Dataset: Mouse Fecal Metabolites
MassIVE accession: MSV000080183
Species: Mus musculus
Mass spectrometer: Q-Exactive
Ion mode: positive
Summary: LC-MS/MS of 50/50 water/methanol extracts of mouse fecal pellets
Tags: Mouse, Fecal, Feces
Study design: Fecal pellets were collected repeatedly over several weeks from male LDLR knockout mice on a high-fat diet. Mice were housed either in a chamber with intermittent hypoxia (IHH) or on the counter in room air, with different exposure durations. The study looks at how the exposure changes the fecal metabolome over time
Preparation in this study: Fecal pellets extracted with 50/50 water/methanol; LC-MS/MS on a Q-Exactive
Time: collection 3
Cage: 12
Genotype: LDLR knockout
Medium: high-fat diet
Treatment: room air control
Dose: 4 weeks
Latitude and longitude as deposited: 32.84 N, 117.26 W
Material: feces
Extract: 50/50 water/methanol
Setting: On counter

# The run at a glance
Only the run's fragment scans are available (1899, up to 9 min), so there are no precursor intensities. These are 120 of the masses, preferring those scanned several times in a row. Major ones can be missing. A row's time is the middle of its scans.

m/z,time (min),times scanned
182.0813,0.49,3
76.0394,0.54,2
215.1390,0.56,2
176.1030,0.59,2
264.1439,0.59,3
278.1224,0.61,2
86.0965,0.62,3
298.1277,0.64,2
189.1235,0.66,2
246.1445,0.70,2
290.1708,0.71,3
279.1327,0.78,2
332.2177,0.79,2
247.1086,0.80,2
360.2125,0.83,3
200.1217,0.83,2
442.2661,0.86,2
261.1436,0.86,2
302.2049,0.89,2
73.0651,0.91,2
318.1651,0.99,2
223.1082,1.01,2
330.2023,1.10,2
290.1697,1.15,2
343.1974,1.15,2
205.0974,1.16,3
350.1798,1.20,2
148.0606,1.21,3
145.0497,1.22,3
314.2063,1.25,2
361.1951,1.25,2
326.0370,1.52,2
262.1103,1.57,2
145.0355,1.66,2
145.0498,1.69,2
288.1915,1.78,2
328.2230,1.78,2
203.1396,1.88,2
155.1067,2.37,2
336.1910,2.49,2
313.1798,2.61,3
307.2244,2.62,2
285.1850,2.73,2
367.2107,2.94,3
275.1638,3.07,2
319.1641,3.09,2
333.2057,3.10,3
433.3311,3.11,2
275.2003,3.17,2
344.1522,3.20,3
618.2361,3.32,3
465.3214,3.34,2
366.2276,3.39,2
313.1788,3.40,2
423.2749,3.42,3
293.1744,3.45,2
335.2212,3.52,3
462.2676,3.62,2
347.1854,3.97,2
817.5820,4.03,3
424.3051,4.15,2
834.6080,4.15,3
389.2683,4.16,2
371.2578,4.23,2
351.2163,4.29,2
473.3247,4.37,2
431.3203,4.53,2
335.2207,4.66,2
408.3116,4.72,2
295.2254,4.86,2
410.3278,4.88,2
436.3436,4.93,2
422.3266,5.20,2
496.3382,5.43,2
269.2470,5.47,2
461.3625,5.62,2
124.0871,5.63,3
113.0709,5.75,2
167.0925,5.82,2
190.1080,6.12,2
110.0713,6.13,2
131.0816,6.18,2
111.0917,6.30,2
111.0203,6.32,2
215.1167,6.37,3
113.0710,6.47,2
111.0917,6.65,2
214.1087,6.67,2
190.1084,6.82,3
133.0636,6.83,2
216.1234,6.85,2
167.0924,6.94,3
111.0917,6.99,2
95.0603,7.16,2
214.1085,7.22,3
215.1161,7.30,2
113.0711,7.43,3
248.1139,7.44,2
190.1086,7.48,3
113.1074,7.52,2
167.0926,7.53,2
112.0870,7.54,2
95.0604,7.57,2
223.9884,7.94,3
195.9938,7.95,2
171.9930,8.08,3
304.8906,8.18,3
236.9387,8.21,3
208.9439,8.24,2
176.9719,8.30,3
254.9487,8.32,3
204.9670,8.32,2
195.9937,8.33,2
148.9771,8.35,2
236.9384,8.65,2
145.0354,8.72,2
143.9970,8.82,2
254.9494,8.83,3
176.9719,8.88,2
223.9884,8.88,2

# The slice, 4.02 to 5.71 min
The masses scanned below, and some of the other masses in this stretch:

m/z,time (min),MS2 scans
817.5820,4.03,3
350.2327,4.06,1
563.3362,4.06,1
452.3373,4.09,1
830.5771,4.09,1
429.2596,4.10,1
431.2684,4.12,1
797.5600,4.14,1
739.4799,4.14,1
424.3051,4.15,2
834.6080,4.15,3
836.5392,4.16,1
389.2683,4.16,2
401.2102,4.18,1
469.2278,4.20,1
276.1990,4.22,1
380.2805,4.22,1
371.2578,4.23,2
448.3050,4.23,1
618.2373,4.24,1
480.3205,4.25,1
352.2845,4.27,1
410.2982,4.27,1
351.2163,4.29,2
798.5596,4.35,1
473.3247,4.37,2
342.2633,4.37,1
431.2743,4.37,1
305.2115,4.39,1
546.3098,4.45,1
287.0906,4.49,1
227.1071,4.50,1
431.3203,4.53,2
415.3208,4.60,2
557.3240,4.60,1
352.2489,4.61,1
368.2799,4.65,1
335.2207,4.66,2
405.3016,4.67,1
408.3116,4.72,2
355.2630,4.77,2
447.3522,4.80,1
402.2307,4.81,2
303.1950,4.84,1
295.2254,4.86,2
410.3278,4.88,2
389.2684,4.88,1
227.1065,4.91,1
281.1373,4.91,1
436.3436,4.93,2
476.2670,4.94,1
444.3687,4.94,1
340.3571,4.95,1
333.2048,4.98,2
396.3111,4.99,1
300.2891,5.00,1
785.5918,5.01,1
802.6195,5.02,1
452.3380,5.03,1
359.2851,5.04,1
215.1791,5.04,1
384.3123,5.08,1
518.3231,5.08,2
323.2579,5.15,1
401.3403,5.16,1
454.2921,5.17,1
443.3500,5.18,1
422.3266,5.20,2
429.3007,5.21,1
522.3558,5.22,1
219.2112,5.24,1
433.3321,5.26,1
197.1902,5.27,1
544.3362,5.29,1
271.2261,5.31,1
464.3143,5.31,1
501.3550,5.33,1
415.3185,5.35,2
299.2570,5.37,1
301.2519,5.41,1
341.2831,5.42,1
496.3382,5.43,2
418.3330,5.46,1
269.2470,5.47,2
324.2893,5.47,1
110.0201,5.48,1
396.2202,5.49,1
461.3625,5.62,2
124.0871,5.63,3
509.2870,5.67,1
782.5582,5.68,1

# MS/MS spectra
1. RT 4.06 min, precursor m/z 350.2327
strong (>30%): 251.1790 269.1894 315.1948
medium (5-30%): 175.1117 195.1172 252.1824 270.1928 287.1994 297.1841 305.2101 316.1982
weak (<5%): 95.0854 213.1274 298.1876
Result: Tentatively CC(C)(O)c1ccc2c(c1)C(O)CC1C(C)(C(=O)O)CCCC21C or a related isomer (C20H28O4, [M+NH4]+).
Annotated peaks:
- 95.0854 = C7H11+
- 175.1117 = C12H15O+ (C8H17NO3 lost)
- 251.1790 = C19H23+
- 269.1894 = C19H25O+
- 287.1994 = C19H27O2+ (CH5NO2 lost)
- 297.1841 = C20H25O2+ (2 H2O + NH3 lost)
- 305.2101 = C19H29O3+ (CH3NO lost)
- 315.1948 = C20H27O3+ (H2O + NH3 lost)
Candidates for C20H28O4 [M+NH4]+, with the chance of each:
- CC(C)(O)c1ccc2c(c1)C(O)CC1C(C)(C(=O)O)CCCC21C (0.28)
- CC(CO)c1ccc2c(c1)C(O)CC1C(C)(C(=O)O)CCCC21C (0.12)
- 1beta,7beta-Dihydroxydehydroabietic acid, CC(C)c1ccc2c(c1)C(O)CC1C(C)(C(=O)O)CCC(O)C21C (0.05)
- CC(C)(O)c1ccc2c(c1)CCC1C(C)(C(=O)O)CCC(O)C21C (0.03)
- CC(O)(CO)c1ccc2c(c1)CCC1C(C)(C(=O)O)CCCC21C (0.03)
- none of these (0.49)

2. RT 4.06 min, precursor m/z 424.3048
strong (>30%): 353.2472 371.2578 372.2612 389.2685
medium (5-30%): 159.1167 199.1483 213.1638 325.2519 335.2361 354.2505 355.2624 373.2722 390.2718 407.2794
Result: [M+NH4]+ of C24H38O5; probably 3-alpha-7-beta-12-keto, CC(CCC(=O)O)C1CCC2C3C(O)CC4CC(O)CCC4(C)C3CC(=O)C12C or a near isomer. Likely class: Steroids and steroid derivatives.
Annotated peaks:
- 159.1167 = C12H15+
- 199.1483 = C15H19+
- 213.1638 = C16H21+
- 325.2519 = C23H33O+
- 335.2361 = C24H31O+
- 353.2472 = C24H33O2+
- 371.2578 = C24H35O3+ (2 H2O + NH3 lost)
- 389.2685 = C24H37O4+ (H2O + NH3 lost)
- 407.2794 = C24H39O5+ (NH3 lost)
Candidates for C24H38O5 [M+NH4]+, with the chance of each:
- 3-alpha-7-beta-12-keto, CC(CCC(=O)O)C1CCC2C3C(O)CC4CC(O)CCC4(C)C3CC(=O)C12C (0.46)
- CC(CCC(=O)O)C1CCC2C3C(=O)C(O)C4CC(O)CCC4(C)C3CCC12C (0.05)
- 3alpha,12beta-Dihydroxy-11-oxo-5beta-cholan-24-oic Acid, CC(CCC(=O)O)C1CCC2C3CCC4CC(O)CCC4(C)C3C(=O)C(O)C12C (0.04)
- CC(CCC(=O)O)C1CCC2C3OC(=O)CC4CC(O)CCC4(C)C3CCC12C (0.03)
- CC(CCC(=O)O)C1CC(=O)C2C3CCC4CC(O)CCC4(C)C3CC(O)C12C (0.03)
- none of these (0.39)

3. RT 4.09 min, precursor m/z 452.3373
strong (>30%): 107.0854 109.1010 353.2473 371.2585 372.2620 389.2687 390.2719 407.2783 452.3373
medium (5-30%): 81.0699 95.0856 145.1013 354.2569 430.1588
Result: C26H46NO5+; most likely C26H42O5 as [M+NH4]+. No structure assigned. Likely class: Steroids and steroid derivatives.
Annotated peaks:
- 81.0699 = C6H9+
- 95.0856 = C7H11+
- 107.0854 = C8H11+
- 109.1010 = C8H13+
- 145.1013 = C11H13+
- 353.2473 = C24H33O2+
- 354.2569 = C24H34O2+•
- 371.2585 = C24H35O3+
- 389.2687 = C24H37O4+
- 407.2783 = C24H39O5+ (C2H7N lost)
- 452.3373 = precursor

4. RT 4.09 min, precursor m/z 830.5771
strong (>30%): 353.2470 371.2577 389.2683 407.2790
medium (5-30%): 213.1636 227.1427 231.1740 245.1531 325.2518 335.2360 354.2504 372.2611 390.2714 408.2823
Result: Comes out with scan 2, and the two masses fit one molecule, C24H38O5, as [M+NH4]+ there and [2M+NH4]+ here. Without that clue: [2M+NH4]+ of C24H38O5; probably 3-Dehydrocholic acid, CC(CCC(=O)O)C1CCC2C3C(O)CC4CC(=O)CCC4(C)C3CC(O)C12C or a near isomer. Likely class: Steroids and steroid derivatives. This ion alone may not settle the call.
Annotated peaks:
- 213.1636 = C16H21+
- 227.1427 = C16H19O+
- 231.1740 = C16H23O+
- 245.1531 = C16H21O2+
- 325.2518 = C23H33O+
- 335.2360 = C24H31O+
- 353.2470 = C24H33O2+
- 371.2577 = C24H35O3+
- 389.2683 = C24H37O4+
- 407.2790 = C24H39O5+

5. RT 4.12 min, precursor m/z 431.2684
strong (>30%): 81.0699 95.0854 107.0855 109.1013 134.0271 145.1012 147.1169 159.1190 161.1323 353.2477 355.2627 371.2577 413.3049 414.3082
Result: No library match. No confident formula. Low-mass fragments fit 161.1323 C12H17+, 147.1169 C11H15+, 145.1012 C11H13+, 109.1013 C8H13+, 107.0855 C8H11+, 95.0854 C7H11+, 81.0699 C6H9+.

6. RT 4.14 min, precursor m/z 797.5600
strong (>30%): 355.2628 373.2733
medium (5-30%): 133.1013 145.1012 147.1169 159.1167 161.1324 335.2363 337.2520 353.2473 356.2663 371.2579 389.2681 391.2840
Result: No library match. No confident formula. Low-mass fragments fit 161.1324 C12H17+, 159.1167 C12H15+, 147.1169 C11H15+, 145.1012 C11H13+, 133.1013 C10H13+.

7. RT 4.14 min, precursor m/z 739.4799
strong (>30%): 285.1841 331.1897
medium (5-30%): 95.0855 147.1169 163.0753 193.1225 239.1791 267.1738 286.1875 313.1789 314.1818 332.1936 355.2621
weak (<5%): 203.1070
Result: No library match. No confident formula. Low-mass fragments fit 147.1169 C11H15+, 95.0855 C7H11+.

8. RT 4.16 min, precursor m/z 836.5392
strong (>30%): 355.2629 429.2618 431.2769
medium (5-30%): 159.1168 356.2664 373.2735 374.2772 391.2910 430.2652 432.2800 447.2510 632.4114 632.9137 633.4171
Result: Ion formula probably C48H76NaO10+. The selected precursor is its M+1 isotope peak.

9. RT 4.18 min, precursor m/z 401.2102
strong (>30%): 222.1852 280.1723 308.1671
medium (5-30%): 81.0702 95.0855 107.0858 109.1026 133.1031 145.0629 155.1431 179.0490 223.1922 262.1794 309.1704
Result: C19H33N2O5S+; most likely C19H32N2O5S as [M+H]+. No structure assigned.
Annotated peaks:
- 81.0702 = C6H9+
- 95.0855 = C7H11+
- 107.0858 = C8H11+
- 155.1431 = C10H19O+
- 222.1852 = C14H24NO+ (C5H9NO4S lost)
- 262.1794 = C16H24NO2+ (C3H9NO3S lost)
- 280.1723 = C16H26NOS+ (C3H7NO4 lost)
- 308.1671 = C17H26NO2S+ (C2H7NO3 lost)

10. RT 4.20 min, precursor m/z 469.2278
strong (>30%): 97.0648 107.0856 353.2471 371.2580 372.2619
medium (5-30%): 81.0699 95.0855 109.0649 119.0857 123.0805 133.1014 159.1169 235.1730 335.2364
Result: C24H37O7S+; most likely C24H36O7S as [M+H]+. No structure assigned. Likely class: Steroids and steroid derivatives.
Annotated peaks:
- 81.0699 = C6H9+
- 95.0855 = C7H11+
- 97.0648 = C6H9O+
- 107.0856 = C8H11+
- 109.0649 = C7H9O+
- 119.0857 = C9H11+
- 123.0805 = C8H11O+
- 133.1014 = C10H13+
- 159.1169 = C12H15+
- 235.1730 = C12H27O2S+
- 371.2580 = C24H35O3+ (H2O4S lost)

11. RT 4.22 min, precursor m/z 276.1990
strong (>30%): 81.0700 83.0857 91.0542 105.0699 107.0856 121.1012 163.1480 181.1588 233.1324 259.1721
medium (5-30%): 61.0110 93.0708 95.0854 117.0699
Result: Ion formula probably C14H30NO2S+. A better scan would help confirm this.
Annotated peaks:
- 61.0110 = C2H5S+
- 81.0700 = C6H9+
- 83.0857 = C6H11+ (C8H19NO2S lost)
- 91.0542 = C7H7+
- 93.0708 = C7H9+
- 95.0854 = C7H11+
- 105.0699 = C8H9+
- 107.0856 = C8H11+
- 117.0699 = C9H9+
- 121.1012 = C9H13+
- 163.1480 = C12H19+
- 181.1588 = C12H21O+
- 259.1721 = C14H27O2S+ (NH3 lost)

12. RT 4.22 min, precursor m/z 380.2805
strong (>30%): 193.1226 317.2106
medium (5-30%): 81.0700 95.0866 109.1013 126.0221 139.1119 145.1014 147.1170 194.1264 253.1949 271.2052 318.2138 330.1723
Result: Ion formula probably C22H38NO4+.
Annotated peaks:
- 81.0700 = C6H9+
- 95.0866 = C7H11+
- 109.1013 = C8H13+
- 139.1119 = C9H15O+
- 145.1014 = C11H13+
- 147.1170 = C11H15+
- 193.1226 = C12H17O2+ (C10H21NO2 lost)
- 253.1949 = C19H25+
- 271.2052 = C19H27O+
- 317.2106 = C20H29O3+

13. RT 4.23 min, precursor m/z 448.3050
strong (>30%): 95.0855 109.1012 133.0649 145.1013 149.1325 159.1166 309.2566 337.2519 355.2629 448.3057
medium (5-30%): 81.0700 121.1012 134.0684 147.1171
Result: C26H42NO5+; most likely C26H41NO5 as [M+H]+. No structure assigned.
Annotated peaks:
- 81.0700 = C6H9+
- 95.0855 = C7H11+
- 109.1012 = C8H13+
- 121.1012 = C9H13+
- 133.0649 = C9H9O+
- 145.1013 = C11H13+
- 147.1171 = C11H15+
- 149.1325 = C11H17+
- 159.1166 = C12H15+
- 309.2566 = C23H33+ (C3H9NO5 lost)
- 337.2519 = C24H33O+
- 355.2629 = C24H35O2+ (C2H7NO3 lost)
- 448.3057 = precursor
Candidates for C26H41NO5 [M+H]+, with the chance of each:
- CC(CCC(=O)NCC(=O)O)C1CCC2C3CCC4CC(O)CCC4(C)C3CC(=O)C12C (in silico) (0.15)
- none of these (0.85)

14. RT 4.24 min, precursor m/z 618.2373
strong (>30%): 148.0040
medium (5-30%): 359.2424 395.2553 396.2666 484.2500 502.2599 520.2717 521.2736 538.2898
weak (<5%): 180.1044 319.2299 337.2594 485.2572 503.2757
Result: Tentatively 3-Sulfocholyltaurine, CC(CCC(=O)NCCS(=O)(=O)O)C1CCC2C3C(O)CC4CC(OS(=O)(=O)O)CCC4(C)C3CC(O)C12C or a related isomer (C26H45NO10S2, [M+Na]+).
Annotated peaks:
- 180.1044 = C7H18NO2S+
- 337.2594 = C17H37O6+
- 520.2717 = C26H43NNaO6S+ (H2O4S lost)
Candidates for C26H45NO10S2 [M+Na]+, with the chance of each:
- 3-Sulfocholyltaurine, CC(CCC(=O)NCCS(=O)(=O)O)C1CCC2C3C(O)CC4CC(OS(=O)(=O)O)CCC4(C)C3CC(O)C12C (0.14)
- CC(CCC(=O)NCCS(=O)(=O)O)C1CCC2C3C(OS(=O)(=O)O)CC4CC(O)CCC4(C)C3CC(O)C12C (0.09)
- CC(CCC(=O)NCCS(=O)(=O)O)C1CCC2C3C(OS(=O)(=O)O)C(O)C4CC(O)CCC4(C)C3CCC12C (0.07)
- none of these (0.70)

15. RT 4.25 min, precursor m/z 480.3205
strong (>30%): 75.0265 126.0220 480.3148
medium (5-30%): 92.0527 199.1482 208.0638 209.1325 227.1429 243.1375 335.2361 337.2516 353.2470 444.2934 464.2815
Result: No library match. No confident formula.

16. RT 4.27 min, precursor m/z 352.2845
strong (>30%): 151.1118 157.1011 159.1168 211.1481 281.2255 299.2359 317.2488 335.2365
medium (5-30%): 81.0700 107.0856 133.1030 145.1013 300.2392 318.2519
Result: C21H38NO3+; most likely C21H34O3 as [M+NH4]+. No structure assigned. Likely class: Steroids and steroid derivatives.
Annotated peaks:
- 81.0700 = C6H9+
- 107.0856 = C8H11+
- 145.1013 = C11H13+
- 151.1118 = C10H15O+
- 157.1011 = C12H13+
- 159.1168 = C12H15+
- 281.2255 = C21H29+
- 299.2359 = C21H31O+ (2 H2O + NH3 lost)
- 317.2488 = C21H33O2+ (H2O + NH3 lost)
Candidates for C21H34O3 [M+NH4]+, with the chance of each:
- CC(=O)C1CCC2C3CC(O)C4CC(O)CCC4(C)C3CCC12C (0.34)
- 5alpha-pregnan-3alpha,11beta-diol-20-one, CC(=O)C1CCC2C3CCC4CC(O)CCC4(C)C3C(O)CC12C (0.24)
- CC(=O)C1(O)CCC2C3CCC4CC(O)CCC4(C)C3CCC21C (0.07)
- 3alpha,12alpha-Dihydroxy-5beta-pregnan-20-one, CC(=O)C1CCC2C3CCC4CC(O)CCC4(C)C3CC(O)C12C (0.06)
- CCC1C(=O)CC2C3CCC4CC(O)C(O)CC4(C)C3CCC12C (0.03)
- none of these (0.26)

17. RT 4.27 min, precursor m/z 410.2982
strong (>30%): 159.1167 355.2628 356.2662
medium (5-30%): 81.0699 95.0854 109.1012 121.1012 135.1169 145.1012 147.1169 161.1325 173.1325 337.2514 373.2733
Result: [M+H]+ of C24H40O5; probably Muricholic acid, CC(CCC(=O)O)C1CCC2C3C(O)C(O)C4CC(O)CCC4(C)C3CCC12C or a near isomer. Likely class: Steroids and steroid derivatives. The selected precursor is its M+1 isotope peak.

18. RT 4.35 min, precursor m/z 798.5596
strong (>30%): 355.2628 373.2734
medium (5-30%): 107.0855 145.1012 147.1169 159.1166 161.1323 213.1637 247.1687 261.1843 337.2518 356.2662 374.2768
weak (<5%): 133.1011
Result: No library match. No confident formula. Low-mass fragments fit 161.1323 C12H17+, 159.1166 C12H15+, 147.1169 C11H15+, 145.1012 C11H13+, 107.0855 C8H11+.

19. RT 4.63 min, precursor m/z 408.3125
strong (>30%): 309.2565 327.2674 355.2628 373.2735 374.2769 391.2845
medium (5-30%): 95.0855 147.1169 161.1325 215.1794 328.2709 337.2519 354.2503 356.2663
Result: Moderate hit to 12-Ketolithocholic acid, CC(CCC(=O)O)C1CCC2C3CCC4CC(O)CCC4(C)C3CC(=O)C12C; C24H38O4 as [M+NH4]+. The formula is firmer than the structure. (Lipids and lipid-like molecules > Steroids and steroid derivatives).
Annotated peaks:
- 95.0855 = C7H11+
- 147.1169 = C11H15+
- 161.1325 = C12H17+
- 215.1794 = C16H23+ (C8H19NO4 lost)
- 309.2565 = C23H33+
- 337.2519 = C24H33O+
- 355.2628 = C24H35O2+ (2 H2O + NH3 lost)
- 373.2735 = C24H37O3+ (H2O + NH3 lost)
- 391.2845 = C24H39O4+ (NH3 lost)

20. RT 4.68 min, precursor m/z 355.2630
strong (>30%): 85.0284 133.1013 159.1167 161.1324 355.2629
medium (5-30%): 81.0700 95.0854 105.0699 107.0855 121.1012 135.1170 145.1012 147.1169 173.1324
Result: Comes out with scan 19, and together they fit one molecule, C24H38O4, as [M+NH4]+ there and [M+H-2H2O]+ here. That would make the ion C24H35O2+.
Annotated peaks:
- 81.0700 = C6H9+
- 85.0284 = C4H5O2+
- 95.0854 = C7H11+
- 105.0699 = C8H9+
- 107.0855 = C8H11+
- 121.1012 = C9H13+
- 133.1013 = C10H13+
- 135.1170 = C10H15+
- 145.1012 = C11H13+
- 147.1169 = C11H15+
- 159.1167 = C12H15+ (C12H20O2 lost)
- 161.1324 = C12H17+ (C12H18O2 lost)
- 173.1324 = C13H17+ (C11H18O2 lost)
- 355.2629 = precursor

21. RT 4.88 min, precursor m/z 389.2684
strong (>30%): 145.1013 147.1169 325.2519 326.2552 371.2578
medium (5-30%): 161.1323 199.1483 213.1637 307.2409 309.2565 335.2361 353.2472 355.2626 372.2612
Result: Composition C24H37O4+; not identified further. Likely class: Steroids and steroid derivatives.
Annotated peaks:
- 145.1013 = C11H13+
- 147.1169 = C11H15+
- 161.1323 = C12H17+
- 199.1483 = C15H19+ (C9H18O4 lost)
- 213.1637 = C16H21+ (C8H16O4 lost)
- 307.2409 = C23H31+
- 309.2565 = C23H33+ (CH4O4 lost)
- 325.2519 = C23H33O+ (CH2O2 + H2O lost)
- 335.2361 = C24H31O+ (3 H2O lost)
- 353.2472 = C24H33O2+ (2 H2O lost)
- 371.2578 = C24H35O3+ (H2O lost)

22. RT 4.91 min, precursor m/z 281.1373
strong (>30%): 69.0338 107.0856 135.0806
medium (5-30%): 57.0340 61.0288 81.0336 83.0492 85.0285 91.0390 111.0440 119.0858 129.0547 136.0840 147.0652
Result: Composition C15H21O5+; not identified further.
Annotated peaks:
- 57.0340 = C3H5O+
- 61.0288 = C2H5O2+
- 69.0338 = C4H5O+
- 81.0336 = C5H5O+
- 83.0492 = C5H7O+ (C10H14O4 lost)
- 85.0285 = C4H5O2+ (C11H16O3 lost)
- 91.0390 = C3H7O3+ (C12H14O2 lost)
- 107.0856 = C8H11+ (C7H10O5 lost)
- 111.0440 = C6H7O2+ (C9H14O3 lost)
- 119.0858 = C9H11+ (C6H10O5 lost)
- 129.0547 = C6H9O3+ (C9H12O2 lost)
- 135.0806 = C9H11O+ (C6H10O4 lost)
- 147.0652 = C6H11O4+ (C9H10O lost)
Candidates for C15H22O6 [M+H-H2O]+, with the chance of each:
- Cc1ccc(C2OC(CO)C(O)C(C(O)CO)O2)cc1C (0.27)
- Cc1ccc(C2OCC(O)C(C(O)C(O)CO)O2)cc1C (0.09)
- Cc1ccc(C2OCC(O)C(C(O)C(O)CO)O2)c(C)c1 (0.07)
- none of these (0.57)

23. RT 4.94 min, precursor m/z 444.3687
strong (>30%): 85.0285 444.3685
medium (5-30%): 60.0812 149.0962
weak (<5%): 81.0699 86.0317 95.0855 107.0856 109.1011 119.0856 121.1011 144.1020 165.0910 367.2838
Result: Lipid: CAR 18:0;O (C25H49NO5, [M+H]+).
Annotated peaks:
- 60.0812 = C3H10N+
- 85.0285 = C4H5O2+
- 119.0856 = C9H11+
- 149.0962 = C10H13O+
- 444.3685 = precursor

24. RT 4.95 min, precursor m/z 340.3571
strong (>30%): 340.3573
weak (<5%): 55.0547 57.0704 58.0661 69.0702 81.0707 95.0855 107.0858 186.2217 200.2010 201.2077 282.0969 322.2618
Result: Composition C22H46NO+; not identified further.
Annotated peaks:
- 55.0547 = C4H7+
- 57.0704 = C4H9+
- 58.0661 = C3H8N+
- 69.0702 = C5H9+
- 81.0707 = C6H9+
- 95.0855 = C7H11+
- 107.0858 = C8H11+
- 186.2217 = C12H28N+ (C10H18O lost)
- 200.2010 = C12H26NO+ (C10H20 lost)
- 340.3573 = precursor
Candidates for C22H46NO [M]+, with the chance of each:
- CCCCCCCCCC[N+](C)(C)CCCCCCCCC(C)=O (in silico) (0.12)
- none of these (0.88)

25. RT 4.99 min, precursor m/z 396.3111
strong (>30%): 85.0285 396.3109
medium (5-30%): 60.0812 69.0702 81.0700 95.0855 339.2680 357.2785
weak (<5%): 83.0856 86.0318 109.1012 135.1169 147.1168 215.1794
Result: Composition C23H42NO4+; not identified further.
Annotated peaks:
- 60.0812 = C3H10N+
- 69.0702 = C5H9+
- 81.0700 = C6H9+
- 83.0856 = C6H11+
- 85.0285 = C4H5O2+
- 95.0855 = C7H11+
- 109.1012 = C8H13+
- 135.1169 = C10H15+
- 147.1168 = C11H15+
- 215.1794 = C16H23+
- 396.3109 = precursor

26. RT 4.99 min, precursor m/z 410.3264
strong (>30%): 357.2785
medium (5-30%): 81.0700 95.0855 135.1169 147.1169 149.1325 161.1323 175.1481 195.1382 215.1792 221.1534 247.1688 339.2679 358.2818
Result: Putatively Deoxycholic acid (C24H40O4, [M+NH4]+): CC(CCC(=O)O)C1CCC2C3CCC4CC(O)CCC4(C)C3CC(O)C12C Alternative with the same formula: ChenoDeoxyCholic acid (CC(CCC(=O)O)C1CCC2C3C(O)CC4CC(O)CCC4(C)C3CCC12C).
Annotated peaks:
- 81.0700 = C6H9+
- 95.0855 = C7H11+
- 135.1169 = C10H15+
- 147.1169 = C11H15+
- 149.1325 = C11H17+
- 161.1323 = C12H17+
- 175.1481 = C13H19+
- 195.1382 = C12H19O2+
- 215.1792 = C16H23+
- 221.1534 = C14H21O2+ (C10H23NO2 lost)
- 339.2679 = C24H35O+
- 357.2785 = C24H37O2+ (2 H2O + NH3 lost)

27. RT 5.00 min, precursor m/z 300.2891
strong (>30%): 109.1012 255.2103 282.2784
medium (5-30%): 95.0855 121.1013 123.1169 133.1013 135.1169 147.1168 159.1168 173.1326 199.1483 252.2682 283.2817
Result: C18H38NO2+; most likely C18H37NO2 as [M+H]+. No structure assigned.
Annotated peaks:
- 95.0855 = C7H11+
- 109.1012 = C8H13+
- 121.1013 = C9H13+
- 123.1169 = C9H15+
- 133.1013 = C10H13+
- 135.1169 = C10H15+
- 147.1168 = C11H15+
- 252.2682 = C17H34N+ (CH4O2 lost)
- 282.2784 = C18H36NO+ (H2O lost)

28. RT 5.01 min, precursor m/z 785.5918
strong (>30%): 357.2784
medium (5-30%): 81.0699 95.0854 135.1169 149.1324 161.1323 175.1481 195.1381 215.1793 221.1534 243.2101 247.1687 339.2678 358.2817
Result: Composition C48H81O8+; not identified further.
Annotated peaks:
- 81.0699 = C6H9+
- 95.0854 = C7H11+
- 135.1169 = C10H15+
- 149.1324 = C11H17+
- 161.1323 = C12H17+
- 175.1481 = C13H19+
- 195.1381 = C12H19O2+
- 215.1793 = C16H23+
- 221.1534 = C14H21O2+
- 243.2101 = C18H27+
- 247.1687 = C16H23O2+
- 339.2678 = C24H35O+
- 357.2784 = C24H37O2+

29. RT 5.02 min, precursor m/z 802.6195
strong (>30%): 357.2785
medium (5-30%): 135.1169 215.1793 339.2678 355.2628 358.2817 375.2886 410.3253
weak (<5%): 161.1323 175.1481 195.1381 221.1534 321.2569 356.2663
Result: Composition C48H84NO8+; not identified further. This ion alone may not settle the call.
Annotated peaks:
- 135.1169 = C10H15+
- 161.1323 = C12H17+
- 175.1481 = C13H19+
- 195.1381 = C12H19O2+
- 215.1793 = C16H23+
- 221.1534 = C14H21O2+
- 321.2569 = C24H33+
- 339.2678 = C24H35O+
- 355.2628 = C24H35O2+
- 357.2785 = C24H37O2+
- 375.2886 = C24H39O3+
- 410.3253 = C24H44NO4+

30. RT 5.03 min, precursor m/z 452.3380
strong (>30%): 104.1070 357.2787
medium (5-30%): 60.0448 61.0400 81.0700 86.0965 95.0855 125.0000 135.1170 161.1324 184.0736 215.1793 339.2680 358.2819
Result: Composition C26H46NO5+; not identified further. Likely class: Steroids and steroid derivatives.
Annotated peaks:
- 81.0700 = C6H9+
- 95.0855 = C7H11+
- 135.1170 = C10H15+
- 161.1324 = C12H17+
- 215.1793 = C16H23+
- 339.2680 = C24H35O+
- 357.2787 = C24H37O2+

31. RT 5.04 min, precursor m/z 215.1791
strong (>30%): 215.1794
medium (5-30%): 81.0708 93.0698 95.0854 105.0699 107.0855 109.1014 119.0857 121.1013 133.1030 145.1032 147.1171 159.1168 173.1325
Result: Composition C16H23+; not identified further.
Annotated peaks:
- 81.0708 = C6H9+ (C10H14 lost)
- 93.0698 = C7H9+ (C9H14 lost)
- 95.0854 = C7H11+ (C9H12 lost)
- 105.0699 = C8H9+ (C8H14 lost)
- 107.0855 = C8H11+ (C8H12 lost)
- 109.1014 = C8H13+ (C8H10 lost)
- 119.0857 = C9H11+ (C7H12 lost)
- 121.1013 = C9H13+ (C7H10 lost)
- 147.1171 = C11H15+ (C5H8 lost)
- 159.1168 = C12H15+ (C4H8 lost)
- 173.1325 = C13H17+ (C3H6 lost)
- 215.1794 = precursor

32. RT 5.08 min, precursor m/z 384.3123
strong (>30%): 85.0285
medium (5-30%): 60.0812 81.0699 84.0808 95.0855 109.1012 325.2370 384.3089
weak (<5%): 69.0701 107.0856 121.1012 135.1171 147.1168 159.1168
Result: Lipid: CAR 15:1 (C22H41NO4, [M+H]+). Double-bond position and branching are not determined.
Annotated peaks:
- 60.0812 = C3H10N+
- 69.0701 = C5H9+
- 81.0699 = C6H9+
- 84.0808 = C5H10N+
- 85.0285 = C4H5O2+
- 95.0855 = C7H11+
- 107.0856 = C8H11+
- 109.1012 = C8H13+
- 121.1012 = C9H13+
- 135.1171 = C10H15+
- 147.1168 = C11H15+
- 159.1168 = C12H15+
- 325.2370 = C19H33O4+ (C3H9N lost)
- 384.3089 = precursor

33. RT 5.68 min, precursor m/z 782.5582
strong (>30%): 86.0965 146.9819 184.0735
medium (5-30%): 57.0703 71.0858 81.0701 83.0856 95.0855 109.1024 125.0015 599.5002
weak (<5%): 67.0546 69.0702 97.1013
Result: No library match. No confident formula. Low-mass fragments fit 95.0855 C7H11+, 86.0965 C5H12N+, 83.0856 C6H11+, 81.0701 C6H9+, 71.0858 C5H11+, 57.0703 C4H9+.

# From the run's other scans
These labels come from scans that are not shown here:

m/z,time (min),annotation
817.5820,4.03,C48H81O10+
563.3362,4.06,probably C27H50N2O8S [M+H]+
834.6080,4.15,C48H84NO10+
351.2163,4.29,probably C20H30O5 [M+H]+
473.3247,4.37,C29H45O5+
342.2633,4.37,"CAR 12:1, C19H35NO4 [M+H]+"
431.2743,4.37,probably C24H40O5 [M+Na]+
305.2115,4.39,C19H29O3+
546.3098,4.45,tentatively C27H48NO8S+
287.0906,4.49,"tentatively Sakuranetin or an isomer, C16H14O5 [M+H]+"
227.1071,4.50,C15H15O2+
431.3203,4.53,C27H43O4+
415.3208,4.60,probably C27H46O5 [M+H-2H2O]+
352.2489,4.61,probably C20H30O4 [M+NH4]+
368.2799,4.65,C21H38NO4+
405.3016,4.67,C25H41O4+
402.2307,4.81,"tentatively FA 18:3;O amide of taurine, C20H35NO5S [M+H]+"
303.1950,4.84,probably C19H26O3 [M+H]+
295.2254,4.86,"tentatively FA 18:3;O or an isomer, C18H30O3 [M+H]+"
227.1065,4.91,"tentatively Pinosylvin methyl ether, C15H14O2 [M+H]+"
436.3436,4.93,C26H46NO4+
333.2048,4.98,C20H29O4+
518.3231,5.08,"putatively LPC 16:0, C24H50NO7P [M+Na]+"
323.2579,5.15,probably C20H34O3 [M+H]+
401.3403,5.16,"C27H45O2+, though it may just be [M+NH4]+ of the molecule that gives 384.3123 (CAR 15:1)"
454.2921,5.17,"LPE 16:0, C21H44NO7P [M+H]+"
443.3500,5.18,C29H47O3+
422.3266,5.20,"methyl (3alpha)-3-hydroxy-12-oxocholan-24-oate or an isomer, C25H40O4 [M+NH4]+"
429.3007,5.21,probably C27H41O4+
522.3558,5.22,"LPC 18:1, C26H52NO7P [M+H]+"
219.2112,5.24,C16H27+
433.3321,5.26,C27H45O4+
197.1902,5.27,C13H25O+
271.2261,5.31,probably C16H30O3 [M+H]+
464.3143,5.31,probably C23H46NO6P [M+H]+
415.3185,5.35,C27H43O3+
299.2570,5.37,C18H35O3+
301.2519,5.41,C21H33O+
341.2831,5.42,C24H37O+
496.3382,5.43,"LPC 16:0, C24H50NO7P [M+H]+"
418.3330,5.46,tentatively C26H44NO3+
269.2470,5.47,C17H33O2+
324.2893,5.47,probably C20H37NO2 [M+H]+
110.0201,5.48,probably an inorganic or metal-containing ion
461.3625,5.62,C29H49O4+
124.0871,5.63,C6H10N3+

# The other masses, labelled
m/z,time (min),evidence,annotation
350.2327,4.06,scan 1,"tentatively CC(C)(O)c1ccc2c(c1)C(O)CC1C(C)(C(=O)O)CCCC21C or an isomer, C20H28O4 [M+NH4]+"
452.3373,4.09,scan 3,probably C26H42O5 [M+NH4]+
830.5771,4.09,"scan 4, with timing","likely 3-Dehydrocholic acid or an isomer, C24H38O5 [2M+NH4]+, though it may just be [2M+NH4]+ of the molecule that gives 424.3051 (likely 3-alpha-7-beta-12-keto or an isomer)"
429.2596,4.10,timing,probably [M+Na]+ of the molecule that gives 424.3051 (likely 3-alpha-7-beta-12-keto or an isomer)
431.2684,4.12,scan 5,not assigned
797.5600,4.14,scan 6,not assigned
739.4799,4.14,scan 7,not assigned
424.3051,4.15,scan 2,"likely 3-alpha-7-beta-12-keto or an isomer, C24H38O5 [M+NH4]+"
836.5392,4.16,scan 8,perhaps an isotope peak of C48H76NaO10+
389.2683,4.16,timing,probably [M+H-H2O]+ of the molecule that gives 424.3051 (likely 3-alpha-7-beta-12-keto or an isomer)
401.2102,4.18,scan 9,probably C19H32N2O5S [M+H]+
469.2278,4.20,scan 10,probably C24H36O7S [M+H]+
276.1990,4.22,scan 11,tentatively C14H30NO2S+
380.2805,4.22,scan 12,tentatively C22H38NO4+
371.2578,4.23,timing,probably [M+H-2H2O]+ of the molecule that gives 424.3051 (likely 3-alpha-7-beta-12-keto or an isomer)
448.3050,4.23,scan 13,probably C26H41NO5 [M+H]+
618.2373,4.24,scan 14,"tentatively 3-Sulfocholyltaurine or an isomer, C26H45NO10S2 [M+Na]+"
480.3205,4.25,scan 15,not assigned
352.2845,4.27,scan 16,probably C21H34O3 [M+NH4]+
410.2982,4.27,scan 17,perhaps an isotope peak of C24H41O5+
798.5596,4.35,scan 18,not assigned
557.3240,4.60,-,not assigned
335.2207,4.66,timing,probably [M+H]+ of the molecule that gives 352.2489 (C20H30O4)
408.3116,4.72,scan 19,"tentatively 12-Ketolithocholic acid or an isomer, C24H38O4 [M+NH4]+"
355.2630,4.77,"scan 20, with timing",probably [M+H-2H2O]+ of the molecule that gives 408.3116 (tentatively 12-Ketolithocholic acid or an isomer)
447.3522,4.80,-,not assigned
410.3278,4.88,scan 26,"putatively Deoxycholic acid or an isomer, C24H40O4 [M+NH4]+"
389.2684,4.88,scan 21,C24H37O4+
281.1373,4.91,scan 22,C15H21O5+
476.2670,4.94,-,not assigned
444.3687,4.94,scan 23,"CAR 18:0;O, C25H49NO5 [M+H]+"
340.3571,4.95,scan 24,C22H46NO+
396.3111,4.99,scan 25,C23H42NO4+
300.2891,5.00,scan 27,probably C18H37NO2 [M+H]+
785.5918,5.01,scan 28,C48H81O8+
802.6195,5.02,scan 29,probably C48H84NO8+
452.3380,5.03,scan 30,C26H46NO5+
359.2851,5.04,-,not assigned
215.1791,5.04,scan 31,C16H23+
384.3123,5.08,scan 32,"CAR 15:1, C22H41NO4 [M+H]+"
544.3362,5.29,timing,probably [M+Na]+ of the molecule that gives 522.3558 (LPC 18:1)
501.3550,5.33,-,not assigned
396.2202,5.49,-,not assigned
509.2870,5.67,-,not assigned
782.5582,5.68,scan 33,not assigned

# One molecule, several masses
- At 4.15 min, 4 masses probably come from one molecule, likely 3-alpha-7-beta-12-keto or an isomer (C24H38O5): 424.3051 [M+NH4]+, 429.2596 [M+Na]+, 389.2683 [M+H-H2O]+ and 371.2578 [M+H-2H2O]+.
- At 4.61 min, 2 masses probably come from one molecule, C20H30O4: 352.2489 [M+NH4]+ and 335.2207 [M+H]+.
- At 4.72 min, 2 masses probably come from one molecule, tentatively 12-Ketolithocholic acid or an isomer (C24H38O4): 408.3116 [M+NH4]+ and 355.2630 [M+H-2H2O]+.
- At 5.22 min, 2 masses probably come from one molecule, LPC 18:1 (C26H52NO7P): 522.3558 [M+H]+ and 544.3362 [M+Na]+.